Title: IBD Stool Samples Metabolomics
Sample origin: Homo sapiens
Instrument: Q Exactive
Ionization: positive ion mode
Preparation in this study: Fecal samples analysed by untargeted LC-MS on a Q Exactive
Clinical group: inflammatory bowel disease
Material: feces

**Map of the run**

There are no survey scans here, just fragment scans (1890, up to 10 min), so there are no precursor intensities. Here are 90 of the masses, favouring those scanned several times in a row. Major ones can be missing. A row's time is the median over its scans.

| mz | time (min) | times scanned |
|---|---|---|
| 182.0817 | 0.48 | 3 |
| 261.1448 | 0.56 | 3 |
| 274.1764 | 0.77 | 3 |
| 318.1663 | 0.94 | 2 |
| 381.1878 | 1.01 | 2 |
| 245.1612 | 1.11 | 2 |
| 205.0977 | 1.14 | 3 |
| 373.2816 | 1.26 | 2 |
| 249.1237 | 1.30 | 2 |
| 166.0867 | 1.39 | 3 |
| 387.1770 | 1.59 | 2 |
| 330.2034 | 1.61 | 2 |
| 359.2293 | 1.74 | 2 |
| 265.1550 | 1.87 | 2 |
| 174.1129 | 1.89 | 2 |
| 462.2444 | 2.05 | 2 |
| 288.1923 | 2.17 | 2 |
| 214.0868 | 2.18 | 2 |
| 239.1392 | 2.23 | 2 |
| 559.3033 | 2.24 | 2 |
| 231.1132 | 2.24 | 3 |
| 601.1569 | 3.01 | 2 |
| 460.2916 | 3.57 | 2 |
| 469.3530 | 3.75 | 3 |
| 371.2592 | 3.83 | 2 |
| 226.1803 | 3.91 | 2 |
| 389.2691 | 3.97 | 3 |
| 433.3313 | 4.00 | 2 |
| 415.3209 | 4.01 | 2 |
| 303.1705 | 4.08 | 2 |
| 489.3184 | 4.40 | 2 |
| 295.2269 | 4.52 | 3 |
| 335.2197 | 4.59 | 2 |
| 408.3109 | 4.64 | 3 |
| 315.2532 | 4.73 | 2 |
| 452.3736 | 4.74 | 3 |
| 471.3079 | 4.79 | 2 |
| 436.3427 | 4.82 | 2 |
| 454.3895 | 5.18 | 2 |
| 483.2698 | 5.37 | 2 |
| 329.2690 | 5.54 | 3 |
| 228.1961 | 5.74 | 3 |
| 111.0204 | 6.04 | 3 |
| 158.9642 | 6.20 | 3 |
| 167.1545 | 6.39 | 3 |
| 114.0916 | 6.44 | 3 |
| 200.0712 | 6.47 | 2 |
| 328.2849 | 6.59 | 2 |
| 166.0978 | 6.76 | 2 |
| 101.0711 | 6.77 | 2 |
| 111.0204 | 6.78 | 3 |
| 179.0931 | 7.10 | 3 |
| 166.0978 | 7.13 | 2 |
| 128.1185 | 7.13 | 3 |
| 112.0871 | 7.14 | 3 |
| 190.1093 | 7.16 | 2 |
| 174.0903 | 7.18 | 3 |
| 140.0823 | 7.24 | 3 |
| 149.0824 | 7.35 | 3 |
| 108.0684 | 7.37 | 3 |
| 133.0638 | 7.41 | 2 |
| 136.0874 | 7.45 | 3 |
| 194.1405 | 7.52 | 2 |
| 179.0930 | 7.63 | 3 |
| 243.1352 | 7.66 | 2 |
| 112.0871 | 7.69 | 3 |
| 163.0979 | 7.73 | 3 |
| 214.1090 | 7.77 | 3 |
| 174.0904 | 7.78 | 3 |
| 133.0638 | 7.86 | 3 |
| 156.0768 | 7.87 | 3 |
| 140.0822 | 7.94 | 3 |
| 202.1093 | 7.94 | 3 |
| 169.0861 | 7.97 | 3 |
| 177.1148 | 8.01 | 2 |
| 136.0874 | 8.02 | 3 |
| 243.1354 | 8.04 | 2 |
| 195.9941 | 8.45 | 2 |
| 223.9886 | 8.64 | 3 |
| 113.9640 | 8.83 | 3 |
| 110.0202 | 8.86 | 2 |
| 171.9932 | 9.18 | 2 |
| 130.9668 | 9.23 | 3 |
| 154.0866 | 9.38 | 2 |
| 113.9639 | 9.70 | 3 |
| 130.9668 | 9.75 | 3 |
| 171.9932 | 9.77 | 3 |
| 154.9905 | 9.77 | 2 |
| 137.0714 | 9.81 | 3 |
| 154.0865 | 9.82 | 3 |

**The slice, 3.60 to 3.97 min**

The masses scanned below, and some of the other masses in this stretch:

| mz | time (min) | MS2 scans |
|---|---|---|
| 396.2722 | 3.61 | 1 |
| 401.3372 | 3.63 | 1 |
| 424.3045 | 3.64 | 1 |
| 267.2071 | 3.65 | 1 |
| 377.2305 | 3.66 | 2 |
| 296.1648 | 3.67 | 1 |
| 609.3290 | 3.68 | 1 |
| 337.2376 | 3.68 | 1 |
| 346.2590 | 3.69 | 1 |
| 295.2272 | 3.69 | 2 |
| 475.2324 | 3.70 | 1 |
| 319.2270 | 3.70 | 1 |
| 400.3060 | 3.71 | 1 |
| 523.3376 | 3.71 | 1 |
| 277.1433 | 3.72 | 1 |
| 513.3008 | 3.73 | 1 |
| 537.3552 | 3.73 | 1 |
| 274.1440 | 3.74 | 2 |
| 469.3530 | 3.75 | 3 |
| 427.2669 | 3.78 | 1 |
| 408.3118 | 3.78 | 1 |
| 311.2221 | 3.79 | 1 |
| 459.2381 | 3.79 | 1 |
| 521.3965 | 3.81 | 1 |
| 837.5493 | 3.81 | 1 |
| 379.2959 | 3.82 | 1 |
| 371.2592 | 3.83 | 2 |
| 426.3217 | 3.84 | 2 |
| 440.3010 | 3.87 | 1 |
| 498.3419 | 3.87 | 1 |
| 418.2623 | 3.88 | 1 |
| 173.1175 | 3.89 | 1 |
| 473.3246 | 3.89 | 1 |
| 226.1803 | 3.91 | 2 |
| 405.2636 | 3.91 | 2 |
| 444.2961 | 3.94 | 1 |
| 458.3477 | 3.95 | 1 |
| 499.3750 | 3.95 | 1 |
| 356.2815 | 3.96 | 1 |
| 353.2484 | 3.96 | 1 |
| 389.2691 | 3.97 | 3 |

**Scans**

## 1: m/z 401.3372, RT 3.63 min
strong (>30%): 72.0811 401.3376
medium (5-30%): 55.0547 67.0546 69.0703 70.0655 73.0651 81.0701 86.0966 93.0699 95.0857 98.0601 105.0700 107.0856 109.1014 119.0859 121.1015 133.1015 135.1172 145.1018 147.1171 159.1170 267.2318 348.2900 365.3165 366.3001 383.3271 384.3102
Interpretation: Ion C22H45N2O4+, likely [M+H]+ of C22H44N2O4; structure open.
Peak formulas, by exact mass: 401.3376 = precursor | 384.3102 = C22H42NO4+ | 383.3271 = C22H43N2O3+ | 366.3001 = C22H40NO3+ | 365.3165 = C22H41N2O2+ | 348.2900 = C22H38NO2+ | 267.2318 = C17H31O2+ | 159.1170 = C12H15+ | 147.1171 = C11H15+ | 145.1018 = C11H13+ | 135.1172 = C10H15+ | 133.1015 = C10H13+ | 121.1015 = C9H13+ | 119.0859 = C9H11+ | 109.1014 = C8H13+ | 107.0856 = C8H11+ | 105.0700 = C8H9+ | 98.0601 = C5H8NO+ | 95.0857 = C7H11+ | 93.0699 = C7H9+ | 86.0966 = C5H12N+ | 81.0701 = C6H9+ | 73.0651 = C4H9O+ | 72.0811 = C4H10N+ | 70.0655 = C4H8N+ | 69.0703 = C5H9+ | 67.0546 = C5H7+ | 55.0547 = C4H7+

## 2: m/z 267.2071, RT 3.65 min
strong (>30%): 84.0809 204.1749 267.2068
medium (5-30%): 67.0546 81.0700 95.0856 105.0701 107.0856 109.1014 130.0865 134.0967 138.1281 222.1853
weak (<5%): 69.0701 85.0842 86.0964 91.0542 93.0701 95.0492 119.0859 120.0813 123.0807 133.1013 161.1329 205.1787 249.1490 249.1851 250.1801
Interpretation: Tentative composition C15H27N2O2+. Another ion of the same compound would help confirm this.
Peak formulas, by exact mass: 267.2068 = precursor | 250.1801 = C15H24NO2+ | 222.1853 = C14H24NO+ | 204.1749 = C14H22N+ | 161.1329 = C12H17+ | 138.1281 = C9H16N+ | 134.0967 = C9H12N+ | 133.1013 = C10H13+ | 130.0865 = C6H12NO2+ | 123.0807 = C8H11O+ | 120.0813 = C8H10N+ | 119.0859 = C9H11+ | 109.1014 = C8H13+ | 107.0856 = C8H11+ | 105.0701 = C8H9+ | 95.0856 = C7H11+ | 95.0492 = C6H7O+ | 93.0701 = C7H9+ | 91.0542 = C7H7+ | 86.0964 = C5H12N+ | 84.0809 = C5H10N+ | 81.0700 = C6H9+ | 69.0701 = C5H9+ | 67.0546 = C5H7+

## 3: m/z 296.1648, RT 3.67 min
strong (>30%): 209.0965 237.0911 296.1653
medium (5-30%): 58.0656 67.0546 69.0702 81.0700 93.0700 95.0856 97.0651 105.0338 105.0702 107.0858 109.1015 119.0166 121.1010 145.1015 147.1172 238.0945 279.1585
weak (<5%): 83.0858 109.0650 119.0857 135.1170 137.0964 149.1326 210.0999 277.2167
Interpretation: Composition C19H22NO2+; not identified further.
Peak formulas, by exact mass: 296.1653 = precursor | 237.0911 = C16H13O2+ | 209.0965 = C15H13O+ | 149.1326 = C11H17+ | 147.1172 = C11H15+ | 145.1015 = C11H13+ | 137.0964 = C9H13O+ | 135.1170 = C10H15+ | 121.1010 = C9H13+ | 119.0857 = C9H11+ | 109.1015 = C8H13+ | 109.0650 = C7H9O+ | 107.0858 = C8H11+ | 105.0702 = C8H9+ | 105.0338 = C7H5O+ | 97.0651 = C6H9O+ | 95.0856 = C7H11+ | 93.0700 = C7H9+ | 83.0858 = C6H11+ | 81.0700 = C6H9+ | 69.0702 = C5H9+ | 67.0546 = C5H7+ | 58.0656 = C3H8N+

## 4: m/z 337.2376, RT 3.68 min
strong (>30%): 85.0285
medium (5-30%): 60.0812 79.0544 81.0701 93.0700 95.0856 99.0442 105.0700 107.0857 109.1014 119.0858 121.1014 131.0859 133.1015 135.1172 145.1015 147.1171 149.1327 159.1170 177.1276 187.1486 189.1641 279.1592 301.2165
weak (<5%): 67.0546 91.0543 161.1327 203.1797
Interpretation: Composition C20H33O4+; not identified further. A better scan would help confirm this.
Peak formulas, by exact mass: 301.2165 = C20H29O2+ | 279.1592 = C16H23O4+ | 203.1797 = C15H23+ | 189.1641 = C14H21+ | 187.1486 = C14H19+ | 177.1276 = C12H17O+ | 161.1327 = C12H17+ | 159.1170 = C12H15+ | 149.1327 = C11H17+ | 147.1171 = C11H15+ | 145.1015 = C11H13+ | 135.1172 = C10H15+ | 133.1015 = C10H13+ | 131.0859 = C10H11+ | 121.1014 = C9H13+ | 119.0858 = C9H11+ | 109.1014 = C8H13+ | 107.0857 = C8H11+ | 105.0700 = C8H9+ | 99.0442 = C5H7O2+ | 95.0856 = C7H11+ | 93.0700 = C7H9+ | 85.0285 = C4H5O2+ | 81.0701 = C6H9+ | 79.0544 = C6H7+ | 67.0546 = C5H7+

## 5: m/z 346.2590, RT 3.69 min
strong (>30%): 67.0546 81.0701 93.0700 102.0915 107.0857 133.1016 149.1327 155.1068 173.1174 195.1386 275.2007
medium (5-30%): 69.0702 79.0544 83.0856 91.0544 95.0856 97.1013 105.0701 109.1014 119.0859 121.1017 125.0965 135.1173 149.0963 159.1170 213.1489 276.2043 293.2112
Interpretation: Composition C18H36NO5+; not identified further.
Peak formulas, by exact mass: 293.2112 = C18H29O3+ | 275.2007 = C18H27O2+ | 213.1489 = C12H21O3+ | 173.1174 = C9H17O3+ | 159.1170 = C12H15+ | 155.1068 = C9H15O2+ | 149.1327 = C11H17+ | 149.0963 = C10H13O+ | 135.1173 = C10H15+ | 133.1016 = C10H13+ | 125.0965 = C8H13O+ | 121.1017 = C9H13+ | 119.0859 = C9H11+ | 109.1014 = C8H13+ | 107.0857 = C8H11+ | 105.0701 = C8H9+ | 97.1013 = C7H13+ | 95.0856 = C7H11+ | 93.0700 = C7H9+ | 91.0544 = C7H7+ | 83.0856 = C6H11+ | 81.0701 = C6H9+ | 79.0544 = C6H7+ | 69.0702 = C5H9+ | 67.0546 = C5H7+

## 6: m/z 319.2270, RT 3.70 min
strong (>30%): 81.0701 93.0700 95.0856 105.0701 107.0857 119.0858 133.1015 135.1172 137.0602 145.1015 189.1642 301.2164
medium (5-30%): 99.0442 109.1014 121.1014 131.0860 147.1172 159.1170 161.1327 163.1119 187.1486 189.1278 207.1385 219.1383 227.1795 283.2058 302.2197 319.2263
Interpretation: Composition C20H31O3+; not identified further.
Peak formulas, by exact mass: 319.2263 = precursor | 301.2164 = C20H29O2+ | 283.2058 = C20H27O+ | 227.1795 = C17H23+ | 219.1383 = C14H19O2+ | 207.1385 = C13H19O2+ | 189.1642 = C14H21+ | 189.1278 = C13H17O+ | 187.1486 = C14H19+ | 163.1119 = C11H15O+ | 161.1327 = C12H17+ | 159.1170 = C12H15+ | 147.1172 = C11H15+ | 145.1015 = C11H13+ | 137.0602 = C8H9O2+ | 135.1172 = C10H15+ | 133.1015 = C10H13+ | 131.0860 = C10H11+ | 121.1014 = C9H13+ | 119.0858 = C9H11+ | 109.1014 = C8H13+ | 107.0857 = C8H11+ | 105.0701 = C8H9+ | 99.0442 = C5H7O2+ | 95.0856 = C7H11+ | 93.0700 = C7H9+ | 81.0701 = C6H9+

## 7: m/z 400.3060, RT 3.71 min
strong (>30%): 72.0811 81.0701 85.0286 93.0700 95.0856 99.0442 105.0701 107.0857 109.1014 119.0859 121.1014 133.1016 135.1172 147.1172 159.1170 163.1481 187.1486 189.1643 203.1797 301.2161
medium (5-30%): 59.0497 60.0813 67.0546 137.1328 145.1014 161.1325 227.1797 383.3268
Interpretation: Lipid: CAR 15:1;O (C22H41NO5, [M+H]+).
Peak formulas, by exact mass: 301.2161 = C20H29O2+ | 203.1797 = C15H23+ | 189.1643 = C14H21+ | 187.1486 = C14H19+ | 163.1481 = C12H19+ | 161.1325 = C12H17+ | 159.1170 = C12H15+ | 147.1172 = C11H15+ | 145.1014 = C11H13+ | 137.1328 = C10H17+ | 135.1172 = C10H15+ | 133.1016 = C10H13+ | 121.1014 = C9H13+ | 119.0859 = C9H11+ | 109.1014 = C8H13+ | 107.0857 = C8H11+ | 105.0701 = C8H9+ | 99.0442 = C5H7O2+ | 95.0856 = C7H11+ | 93.0700 = C7H9+ | 85.0286 = C4H5O2+ | 81.0701 = C6H9+ | 72.0811 = C4H10N+ | 67.0546 = C5H7+ | 60.0813 = C3H10N+ | 59.0497 = C3H7O+

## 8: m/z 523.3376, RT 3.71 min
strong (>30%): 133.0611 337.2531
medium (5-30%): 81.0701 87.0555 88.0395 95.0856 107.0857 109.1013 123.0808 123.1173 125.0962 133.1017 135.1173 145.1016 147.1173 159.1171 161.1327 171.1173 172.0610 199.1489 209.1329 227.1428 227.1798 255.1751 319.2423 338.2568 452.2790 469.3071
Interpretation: Tentative: Asn-CA (C28H46N2O7, [M+H]+), CC(CCC(=O)NC(CC(N)=O)C(=O)O)C1CCC2C3C(O)CC4CC(O)CCC4(C)C3CC(O)C12C, or a close isomer. The isomer Asn-aMCA (CC(CCC(=O)NC(CC(N)=O)C(=O)O)C1CCC2C3C(O)C(O)C4CC(O)CCC4(C)C3CCC12C) fits about as well.
Peak formulas, by exact mass: 469.3071 = C28H41N2O4+ | 452.2790 = C28H38NO4+ | 255.1751 = C18H23O+ | 227.1798 = C17H23+ | 227.1428 = C16H19O+ | 209.1329 = C16H17+ | 199.1489 = C15H19+ | 172.0610 = C7H10NO4+ | 171.1173 = C13H15+ | 159.1171 = C12H15+ | 147.1173 = C11H15+ | 145.1016 = C11H13+ | 133.1017 = C10H13+ | 133.0611 = C4H9N2O3+ | 107.0857 = C8H11+ | 95.0856 = C7H11+ | 88.0395 = C3H6NO2+ | 87.0555 = C3H7N2O+ | 81.0701 = C6H9+

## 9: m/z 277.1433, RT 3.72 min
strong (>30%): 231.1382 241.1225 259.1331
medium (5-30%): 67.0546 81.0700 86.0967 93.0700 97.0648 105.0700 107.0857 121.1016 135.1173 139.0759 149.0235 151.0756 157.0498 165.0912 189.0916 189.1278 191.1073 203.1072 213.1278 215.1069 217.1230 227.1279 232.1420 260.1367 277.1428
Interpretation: Level 4: C16H21O4+.
Peak formulas, by exact mass: 277.1428 = precursor | 259.1331 = C16H19O3+ | 241.1225 = C16H17O2+ | 231.1382 = C15H19O2+ | 227.1279 = C12H19O4+ | 217.1230 = C14H17O2+ | 215.1069 = C14H15O2+ | 213.1278 = C15H17O+ | 203.1072 = C13H15O2+ | 191.1073 = C12H15O2+ | 189.1278 = C13H17O+ | 189.0916 = C12H13O2+ | 165.0912 = C10H13O2+ | 157.0498 = C7H9O4+ | 151.0756 = C9H11O2+ | 149.0235 = C8H5O3+ | 139.0759 = C8H11O2+ | 135.1173 = C10H15+ | 121.1016 = C9H13+ | 107.0857 = C8H11+ | 105.0700 = C8H9+ | 97.0648 = C6H9O+ | 93.0700 = C7H9+ | 81.0700 = C6H9+ | 67.0546 = C5H7+

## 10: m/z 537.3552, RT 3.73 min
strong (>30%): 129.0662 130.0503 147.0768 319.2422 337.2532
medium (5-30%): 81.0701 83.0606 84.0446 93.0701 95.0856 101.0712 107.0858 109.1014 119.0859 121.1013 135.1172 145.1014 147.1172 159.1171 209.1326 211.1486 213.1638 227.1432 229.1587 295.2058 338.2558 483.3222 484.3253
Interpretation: C29H48N2O7, [M+H]+: Gln-CA or an isomer (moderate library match). C1CC2C3C(O)CC4CC(O)CCC4(C)C3CC(O)C2(C)C1C(C)CCC(=O)NC(CCC(N)=O)C(=O)O Alternative with the same formula: Gln-aMCA (CC(CCC(=O)NC(CCC(N)=O)C(=O)O)C1CCC2C3C(O)C(O)C4CC(O)CCC4(C)C3CCC12C).
Peak formulas, by exact mass: 483.3222 = C29H43N2O4+ | 295.2058 = C21H27O+ | 229.1587 = C16H21O+ | 227.1432 = C16H19O+ | 213.1638 = C16H21+ | 211.1486 = C16H19+ | 209.1326 = C16H17+ | 159.1171 = C12H15+ | 147.0768 = C5H11N2O3+ | 145.1014 = C11H13+ | 130.0503 = C5H8NO3+ | 129.0662 = C5H9N2O2+ | 119.0859 = C9H11+ | 107.0858 = C8H11+ | 101.0712 = C4H9N2O+ | 95.0856 = C7H11+ | 84.0446 = C4H6NO+ | 83.0606 = C4H7N2+

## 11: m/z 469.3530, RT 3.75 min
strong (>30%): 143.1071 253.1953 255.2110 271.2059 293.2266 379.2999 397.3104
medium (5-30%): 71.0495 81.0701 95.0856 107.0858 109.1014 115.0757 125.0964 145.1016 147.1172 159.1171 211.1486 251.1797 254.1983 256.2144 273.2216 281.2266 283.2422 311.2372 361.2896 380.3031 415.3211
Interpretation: Ion C27H49O6+, likely [M+H]+ of C27H48O6; structure open.
Peak formulas, by exact mass: 415.3211 = C27H43O3+ | 397.3104 = C27H41O2+ | 379.2999 = C27H39O+ | 255.2110 = C19H27+ | 253.1953 = C19H25+ | 251.1797 = C19H23+ | 211.1486 = C16H19+ | 159.1171 = C12H15+ | 147.1172 = C11H15+ | 145.1016 = C11H13+ | 143.1071 = C8H15O2+ | 125.0964 = C8H13O+ | 115.0757 = C6H11O2+ | 109.1014 = C8H13+ | 107.0858 = C8H11+ | 95.0856 = C7H11+ | 81.0701 = C6H9+ | 71.0495 = C4H7O+

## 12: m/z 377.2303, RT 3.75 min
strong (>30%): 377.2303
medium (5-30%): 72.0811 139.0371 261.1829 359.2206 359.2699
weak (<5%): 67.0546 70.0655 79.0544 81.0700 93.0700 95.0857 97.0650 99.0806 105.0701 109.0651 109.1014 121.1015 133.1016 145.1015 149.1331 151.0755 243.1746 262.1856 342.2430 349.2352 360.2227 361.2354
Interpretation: Ion C20H34NaO5+, likely [M+Na]+ of C20H34O5; structure open. Likely class: Fatty Acyls.
Peak formulas, by exact mass: 377.2303 = precursor | 359.2206 = C20H32NaO4+ | 349.2352 = C19H34NaO4+ | 261.1829 = C15H26NaO2+ | 243.1746 = C17H23O+ | 151.0755 = C9H11O2+ | 149.1331 = C11H17+ | 145.1015 = C11H13+ | 139.0371 = C5H8NaO3+ | 133.1016 = C10H13+ | 121.1015 = C9H13+ | 109.1014 = C8H13+ | 109.0651 = C7H9O+ | 105.0701 = C8H9+ | 99.0806 = C6H11O+ | 97.0650 = C6H9O+ | 95.0857 = C7H11+ | 93.0700 = C7H9+ | 81.0700 = C6H9+ | 79.0544 = C6H7+ | 67.0546 = C5H7+

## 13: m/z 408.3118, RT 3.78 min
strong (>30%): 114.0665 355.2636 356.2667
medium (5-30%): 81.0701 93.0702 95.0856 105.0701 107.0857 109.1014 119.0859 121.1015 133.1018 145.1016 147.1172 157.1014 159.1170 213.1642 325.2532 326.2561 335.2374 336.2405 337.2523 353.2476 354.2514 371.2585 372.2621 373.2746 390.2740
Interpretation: Ion C24H42NO4+, likely [M+NH4]+ of C24H38O4; structure open. Likely class: Steroids and steroid derivatives. A better scan would help confirm this.
Peak formulas, by exact mass: 373.2746 = C24H37O3+ | 355.2636 = C24H35O2+ | 337.2523 = C24H33O+ | 325.2532 = C23H33O+ | 213.1642 = C16H21+ | 159.1170 = C12H15+ | 157.1014 = C12H13+ | 147.1172 = C11H15+ | 145.1016 = C11H13+ | 133.1018 = C10H13+ | 121.1015 = C9H13+ | 119.0859 = C9H11+ | 109.1014 = C8H13+ | 107.0857 = C8H11+ | 105.0701 = C8H9+ | 95.0856 = C7H11+ | 93.0702 = C7H9+ | 81.0701 = C6H9+
Ranked candidates: CC(CCC(=O)O)C1CCC2C3C(O)CC4CC(N)CCC4(C)C3CC(O)C12C as [M+H]+ (9%) | 7alpha-hydroxy-3-oxo-5beta-cholan-24-oate, CC(CCC(=O)O)C1CCC2C3C(O)CC4CC(=O)CCC4(C)C3CCC12C as [M+NH4]+ (8%) | 3a,7k-chenodeoxy-cholic-acid, CC(CCC(=O)O)C1CCC2C3C(=O)CC4CC(O)CCC4(C)C3CCC12C as [M+NH4]+ (7%) | 7alpha,12alpha-Dihydroxy-5beta-chol-3-en-24-oic Acid, CC(CCC(=O)O)C1CCC2C3C(O)CC4C=CCCC4(C)C3CC(O)C12C as [M+NH4]+ (4%) | 12alpha-hydroxy-3-oxo-5beta-cholan-24-oate, CC(CCC(=O)O)C1CCC2C3CCC4CC(=O)CCC4(C)C3CC(O)C12C as [M+NH4]+ (3%) | something else (69%)

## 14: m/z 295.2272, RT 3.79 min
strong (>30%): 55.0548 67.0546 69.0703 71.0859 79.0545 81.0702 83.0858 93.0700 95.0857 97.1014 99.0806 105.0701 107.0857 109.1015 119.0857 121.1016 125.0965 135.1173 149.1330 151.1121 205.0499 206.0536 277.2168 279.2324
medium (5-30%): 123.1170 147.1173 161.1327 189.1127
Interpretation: Composition C18H31O3+; not identified further.
Peak formulas, by exact mass: 277.2168 = C18H29O2+ | 161.1327 = C12H17+ | 151.1121 = C10H15O+ | 149.1330 = C11H17+ | 147.1173 = C11H15+ | 135.1173 = C10H15+ | 125.0965 = C8H13O+ | 123.1170 = C9H15+ | 121.1016 = C9H13+ | 119.0857 = C9H11+ | 109.1015 = C8H13+ | 107.0857 = C8H11+ | 105.0701 = C8H9+ | 99.0806 = C6H11O+ | 97.1014 = C7H13+ | 95.0857 = C7H11+ | 93.0700 = C7H9+ | 83.0858 = C6H11+ | 81.0702 = C6H9+ | 79.0545 = C6H7+ | 71.0859 = C5H11+ | 69.0703 = C5H9+ | 67.0546 = C5H7+ | 55.0548 = C4H7+

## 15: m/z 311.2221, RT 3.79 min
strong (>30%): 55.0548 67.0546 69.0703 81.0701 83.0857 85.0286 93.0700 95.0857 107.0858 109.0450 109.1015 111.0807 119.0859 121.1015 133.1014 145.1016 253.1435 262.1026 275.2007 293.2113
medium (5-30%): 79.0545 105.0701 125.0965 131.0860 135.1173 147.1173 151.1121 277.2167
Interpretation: Composition C18H31O4+; not identified further. Likely class: Fatty Acyls.
Peak formulas, by exact mass: 293.2113 = C18H29O3+ | 275.2007 = C18H27O2+ | 253.1435 = C14H21O4+ | 151.1121 = C10H15O+ | 147.1173 = C11H15+ | 145.1016 = C11H13+ | 135.1173 = C10H15+ | 133.1014 = C10H13+ | 131.0860 = C10H11+ | 125.0965 = C8H13O+ | 121.1015 = C9H13+ | 119.0859 = C9H11+ | 111.0807 = C7H11O+ | 109.1015 = C8H13+ | 107.0858 = C8H11+ | 105.0701 = C8H9+ | 95.0857 = C7H11+ | 93.0700 = C7H9+ | 85.0286 = C4H5O2+ | 83.0857 = C6H11+ | 81.0701 = C6H9+ | 79.0545 = C6H7+ | 69.0703 = C5H9+ | 67.0546 = C5H7+ | 55.0548 = C4H7+

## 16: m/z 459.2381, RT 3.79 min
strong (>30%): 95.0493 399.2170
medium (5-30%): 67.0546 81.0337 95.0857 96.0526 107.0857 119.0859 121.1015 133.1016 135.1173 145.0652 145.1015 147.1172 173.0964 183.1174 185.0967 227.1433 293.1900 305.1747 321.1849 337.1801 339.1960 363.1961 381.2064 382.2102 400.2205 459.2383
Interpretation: Composition C26H35O7+; not identified further.
Peak formulas, by exact mass: 459.2383 = precursor | 399.2170 = C24H31O5+ | 381.2064 = C24H29O4+ | 363.1961 = C24H27O3+ | 339.1960 = C22H27O3+ | 337.1801 = C22H25O3+ | 321.1849 = C22H25O2+ | 305.1747 = C18H25O4+ | 293.1900 = C21H25O+ | 227.1433 = C16H19O+ | 185.0967 = C13H13O+ | 183.1174 = C14H15+ | 173.0964 = C12H13O+ | 147.1172 = C11H15+ | 145.1015 = C11H13+ | 145.0652 = C10H9O+ | 135.1173 = C10H15+ | 133.1016 = C10H13+ | 121.1015 = C9H13+ | 119.0859 = C9H11+ | 107.0857 = C8H11+ | 95.0857 = C7H11+ | 95.0493 = C6H7O+ | 81.0337 = C5H5O+ | 67.0546 = C5H7+

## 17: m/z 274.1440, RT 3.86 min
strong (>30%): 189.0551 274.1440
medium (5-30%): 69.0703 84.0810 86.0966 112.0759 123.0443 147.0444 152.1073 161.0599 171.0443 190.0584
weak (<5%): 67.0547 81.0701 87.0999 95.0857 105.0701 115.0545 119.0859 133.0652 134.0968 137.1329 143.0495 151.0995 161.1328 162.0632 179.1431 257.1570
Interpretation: Tentatively O=C(C=CC=Cc1ccc(O)c(O)c1)N1CCCCC1 (C16H19NO3, [M+H]+). Likely class: Piperidines.
Peak formulas, by exact mass: 274.1440 = precursor | 189.0551 = C11H9O3+ | 171.0443 = C11H7O2+ | 161.0599 = C10H9O2+ | 152.1073 = C9H14NO+ | 147.0444 = C9H7O2+ | 137.1329 = C10H17+ | 133.0652 = C9H9O+ | 123.0443 = C7H7O2+ | 112.0759 = C6H10NO+ | 86.0966 = C5H12N+ | 84.0810 = C5H10N+ | 69.0703 = C5H9+
Ranked candidates for C16H19NO3 [M+H]+: O=C(C=CC=Cc1ccc(O)c(O)c1)N1CCCCC1 (66%) | something else (34%)

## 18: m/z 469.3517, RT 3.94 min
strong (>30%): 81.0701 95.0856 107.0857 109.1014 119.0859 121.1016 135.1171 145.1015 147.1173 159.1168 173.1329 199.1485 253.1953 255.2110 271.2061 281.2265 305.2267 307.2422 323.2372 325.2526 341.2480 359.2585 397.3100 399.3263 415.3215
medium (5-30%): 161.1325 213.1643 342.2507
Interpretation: Precursor loses 3 H2O to 415.3215. By mass alone: 173.1329 C13H17+, 161.1325 C12H17+, 159.1168 C12H15+, 147.1173 C11H15+, 145.1015 C11H13+, 135.1171 C10H15+, 121.1016 C9H13+, 119.0859 C9H11+, 109.1014 C8H13+, 107.0857 C8H11+, 95.0856 C7H11+, 81.0701 C6H9+.

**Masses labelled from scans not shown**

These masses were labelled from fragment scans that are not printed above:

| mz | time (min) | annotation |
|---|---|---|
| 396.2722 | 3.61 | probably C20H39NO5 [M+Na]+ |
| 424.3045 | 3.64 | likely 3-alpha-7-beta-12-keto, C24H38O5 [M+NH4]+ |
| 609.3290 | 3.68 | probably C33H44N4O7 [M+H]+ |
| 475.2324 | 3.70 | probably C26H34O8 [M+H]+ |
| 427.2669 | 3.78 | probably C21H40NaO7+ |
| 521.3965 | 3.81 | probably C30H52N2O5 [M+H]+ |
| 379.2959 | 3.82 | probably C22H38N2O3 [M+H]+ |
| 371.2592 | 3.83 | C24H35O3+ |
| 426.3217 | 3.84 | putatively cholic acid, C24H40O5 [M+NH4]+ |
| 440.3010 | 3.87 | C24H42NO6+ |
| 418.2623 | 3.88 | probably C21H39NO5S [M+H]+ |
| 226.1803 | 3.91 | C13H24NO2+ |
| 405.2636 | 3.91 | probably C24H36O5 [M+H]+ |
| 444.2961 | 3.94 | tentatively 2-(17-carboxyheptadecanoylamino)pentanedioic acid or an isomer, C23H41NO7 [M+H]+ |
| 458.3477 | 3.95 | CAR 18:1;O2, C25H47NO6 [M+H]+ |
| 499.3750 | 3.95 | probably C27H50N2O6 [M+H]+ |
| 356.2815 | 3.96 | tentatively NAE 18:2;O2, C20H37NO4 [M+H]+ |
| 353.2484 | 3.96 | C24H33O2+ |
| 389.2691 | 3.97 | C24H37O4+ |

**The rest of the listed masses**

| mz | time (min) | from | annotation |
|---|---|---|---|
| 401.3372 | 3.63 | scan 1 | probably C22H44N2O4 [M+H]+ |
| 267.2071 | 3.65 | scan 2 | tentatively C15H27N2O2+ |
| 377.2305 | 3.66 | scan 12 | probably C20H34O5 [M+Na]+ |
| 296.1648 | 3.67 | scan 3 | C19H22NO2+ |
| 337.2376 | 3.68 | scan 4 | probably C20H33O4+ |
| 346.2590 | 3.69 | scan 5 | C18H36NO5+ |
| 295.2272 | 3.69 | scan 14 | C18H31O3+ |
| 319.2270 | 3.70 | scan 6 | C20H31O3+ |
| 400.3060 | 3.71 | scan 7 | CAR 15:1;O, C22H41NO5 [M+H]+ |
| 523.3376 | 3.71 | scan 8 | tentatively Asn-CA or an isomer, C28H46N2O7 [M+H]+ |
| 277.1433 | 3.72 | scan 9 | C16H21O4+ |
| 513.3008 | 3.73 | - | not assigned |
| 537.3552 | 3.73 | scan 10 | tentatively Gln-CA or an isomer, C29H48N2O7 [M+H]+ |
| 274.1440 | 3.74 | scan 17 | tentatively O=C(C=CC=Cc1ccc(O)c(O)c1)N1CCCCC1, C16H19NO3 [M+H]+ |
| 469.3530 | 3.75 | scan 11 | probably C27H48O6 [M+H]+ |
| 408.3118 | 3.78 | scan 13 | probably C24H38O4 [M+NH4]+ |
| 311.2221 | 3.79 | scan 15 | C18H31O4+ |
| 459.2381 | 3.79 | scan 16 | C26H35O7+ |
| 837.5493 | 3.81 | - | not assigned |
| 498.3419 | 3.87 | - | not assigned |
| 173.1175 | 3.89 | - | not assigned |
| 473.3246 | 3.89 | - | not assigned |